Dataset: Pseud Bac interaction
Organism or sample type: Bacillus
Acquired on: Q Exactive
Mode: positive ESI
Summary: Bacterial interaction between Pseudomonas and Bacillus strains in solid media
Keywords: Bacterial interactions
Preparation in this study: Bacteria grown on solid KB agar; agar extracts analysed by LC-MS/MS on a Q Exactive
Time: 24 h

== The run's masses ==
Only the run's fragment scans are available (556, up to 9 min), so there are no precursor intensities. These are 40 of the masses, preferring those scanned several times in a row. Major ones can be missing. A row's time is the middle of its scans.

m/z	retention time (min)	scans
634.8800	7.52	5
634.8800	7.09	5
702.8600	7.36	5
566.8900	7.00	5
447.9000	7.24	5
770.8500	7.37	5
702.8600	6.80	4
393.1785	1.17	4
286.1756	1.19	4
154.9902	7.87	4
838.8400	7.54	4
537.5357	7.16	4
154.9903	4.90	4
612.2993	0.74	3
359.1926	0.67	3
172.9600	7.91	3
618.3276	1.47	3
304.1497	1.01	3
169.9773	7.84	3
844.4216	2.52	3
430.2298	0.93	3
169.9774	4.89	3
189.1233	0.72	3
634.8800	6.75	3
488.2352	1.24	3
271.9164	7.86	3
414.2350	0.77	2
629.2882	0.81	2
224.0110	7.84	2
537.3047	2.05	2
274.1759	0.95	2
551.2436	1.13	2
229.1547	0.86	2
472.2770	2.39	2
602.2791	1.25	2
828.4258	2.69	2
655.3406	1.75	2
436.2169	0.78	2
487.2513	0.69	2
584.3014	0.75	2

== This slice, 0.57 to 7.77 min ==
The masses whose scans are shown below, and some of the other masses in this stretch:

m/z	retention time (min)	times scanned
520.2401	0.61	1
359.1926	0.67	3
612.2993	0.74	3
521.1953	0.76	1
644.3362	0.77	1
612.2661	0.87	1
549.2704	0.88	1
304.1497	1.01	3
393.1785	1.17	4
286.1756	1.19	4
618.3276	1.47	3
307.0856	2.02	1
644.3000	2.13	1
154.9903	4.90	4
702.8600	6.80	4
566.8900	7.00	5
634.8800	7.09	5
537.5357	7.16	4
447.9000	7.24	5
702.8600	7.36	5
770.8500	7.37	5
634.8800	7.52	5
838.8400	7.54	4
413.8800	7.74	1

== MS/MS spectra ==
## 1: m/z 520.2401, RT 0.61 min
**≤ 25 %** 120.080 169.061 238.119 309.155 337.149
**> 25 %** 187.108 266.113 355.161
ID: Fragments with one fitting formula: 120.080 C8H10N+. Formula: undetermined. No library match.

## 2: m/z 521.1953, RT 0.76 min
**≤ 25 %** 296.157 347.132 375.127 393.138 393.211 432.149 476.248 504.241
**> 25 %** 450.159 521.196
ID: C20H30N6NaO9+; most likely C20H30N6O9 as [M+Na]+. No structure assigned. This scan alone may not settle the call.
Peak assignments: 432.149 C17H23N5NaO7+ (C3H7NO2 lost); 450.159 C17H25N5NaO8+ (C3H5NO lost); 521.196 C20H30N6NaO9+ (precursor)

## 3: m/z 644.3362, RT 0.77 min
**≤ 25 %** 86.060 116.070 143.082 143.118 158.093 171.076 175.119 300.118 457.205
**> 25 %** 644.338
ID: C26H46N9O10+; most likely C26H45N9O10 as [M+H]+. No structure assigned. This scan alone may not settle the call.
Peak assignments: 86.060 C4H8NO+; 116.070 C5H10NO2+; 143.082 C6H11N2O2+; 143.118 C7H15N2O+; 158.093 C6H12N3O2+; 171.076 C7H11N2O3+; 175.119 C6H15N4O2+; 644.338 C26H46N9O10+ (precursor)
Structure candidates for C26H45N9O10 [M+H]+, most likely first: CC(C)CC(NC(=O)CN)C(=O)N1CC(O)CC1C(=O)NCC(=O)NC(CCC(=O)O)C(=O)NC(CCCN=C(N)N)C(=O)O (0.09); CCC(C)C(NC(=O)CN)C(=O)N1CC(O)CC1C(=O)NCC(=O)NC(CCC(=O)O)C(=O)NC(CCCNC(=N)N)C(=O)O (in silico) (0.03); none of these (0.88)

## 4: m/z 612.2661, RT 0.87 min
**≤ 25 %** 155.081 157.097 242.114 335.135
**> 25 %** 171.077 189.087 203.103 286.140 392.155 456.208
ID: Fragments with one fitting formula: 171.077 C7H11N2O3+, 157.097 C7H13N2O2+, 155.081 C7H11N2O2+. Formula: undetermined. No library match.

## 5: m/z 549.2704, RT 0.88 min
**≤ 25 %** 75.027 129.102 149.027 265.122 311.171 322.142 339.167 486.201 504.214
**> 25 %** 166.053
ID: Mass differences fit C2H7N to 504.214. Fragments with one fitting formula: 129.102 C6H13N2O+. Formula: undetermined. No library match.

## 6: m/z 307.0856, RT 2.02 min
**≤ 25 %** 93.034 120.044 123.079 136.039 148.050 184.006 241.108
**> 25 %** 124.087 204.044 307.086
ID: [M+H]+ of C13H14N4O3S, probably Cc1cc(C)nc(NS(=O)(=O)c2ccc(NC=O)cc2)n1. Likely class: Benzene and substituted derivatives.
Peak assignments: 93.034 C6H5O+; 120.044 C7H6NO+ (piece *c1ccc(NC=O)cc1); 123.079 C6H9N3+•; 124.087 C6H10N3+ (piece *Nc1nc(C)cc(C)n1); 136.039 C7H6NO2+; 148.050 C7H6N3O+; 184.006 C7H6NO3S+ (piece *S(=O)(=O)c1ccc(NC=O)cc1); 204.044 C6H10N3O3S+; 241.108 C13H13N4O+ (H2O2S lost); 307.086 C13H15N4O3S+ (precursor)
Structure candidates for C13H14N4O3S [M+H]+, most likely first: Cc1cc(C)nc(NS(=O)(=O)c2ccc(NC=O)cc2)n1 (0.73); none of these (0.27)

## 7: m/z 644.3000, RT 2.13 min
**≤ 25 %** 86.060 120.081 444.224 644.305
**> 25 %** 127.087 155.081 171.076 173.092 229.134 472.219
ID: C30H42N7O9+; most likely C30H41N7O9 as [M+H]+. No structure assigned.
Peak assignments: 86.060 C4H8NO+; 120.081 C8H10N+; 127.087 C6H11N2O+; 155.081 C7H11N2O2+; 171.076 C7H11N2O3+; 173.092 C7H13N2O3+; 229.134 C14H17N2O+; 472.219 C23H30N5O6+; 644.305 C30H42N7O9+ (precursor)

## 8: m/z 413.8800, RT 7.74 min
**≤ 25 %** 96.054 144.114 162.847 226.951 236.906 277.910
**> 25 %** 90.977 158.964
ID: Reads as inorganic or metal-containing ion.

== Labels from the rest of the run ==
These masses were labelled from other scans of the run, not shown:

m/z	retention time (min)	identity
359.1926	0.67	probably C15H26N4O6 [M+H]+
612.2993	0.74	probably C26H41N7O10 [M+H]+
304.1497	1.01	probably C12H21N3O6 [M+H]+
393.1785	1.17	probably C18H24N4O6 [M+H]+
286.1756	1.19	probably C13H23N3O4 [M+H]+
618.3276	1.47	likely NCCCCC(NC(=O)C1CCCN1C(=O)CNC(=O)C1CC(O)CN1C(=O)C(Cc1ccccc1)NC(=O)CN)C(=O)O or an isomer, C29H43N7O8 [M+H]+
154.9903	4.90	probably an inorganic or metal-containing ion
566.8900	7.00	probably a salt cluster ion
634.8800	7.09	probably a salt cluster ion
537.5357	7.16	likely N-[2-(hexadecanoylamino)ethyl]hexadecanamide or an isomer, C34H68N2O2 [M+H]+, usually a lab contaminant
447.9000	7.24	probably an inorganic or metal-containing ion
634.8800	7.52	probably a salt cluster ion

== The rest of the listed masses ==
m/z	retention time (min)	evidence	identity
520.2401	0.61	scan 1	unlabelled
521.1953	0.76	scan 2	probably C20H30N6O9 [M+Na]+
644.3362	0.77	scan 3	probably C26H45N9O10 [M+H]+
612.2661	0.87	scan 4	unlabelled
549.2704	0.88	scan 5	unlabelled
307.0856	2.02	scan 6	likely Cc1cc(C)nc(NS(=O)(=O)c2ccc(NC=O)cc2)n1, C13H14N4O3S [M+H]+
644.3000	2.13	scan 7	probably C30H41N7O9 [M+H]+
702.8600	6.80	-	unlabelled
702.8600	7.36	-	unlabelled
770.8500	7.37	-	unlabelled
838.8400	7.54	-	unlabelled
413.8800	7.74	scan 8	probably an inorganic or metal-containing ion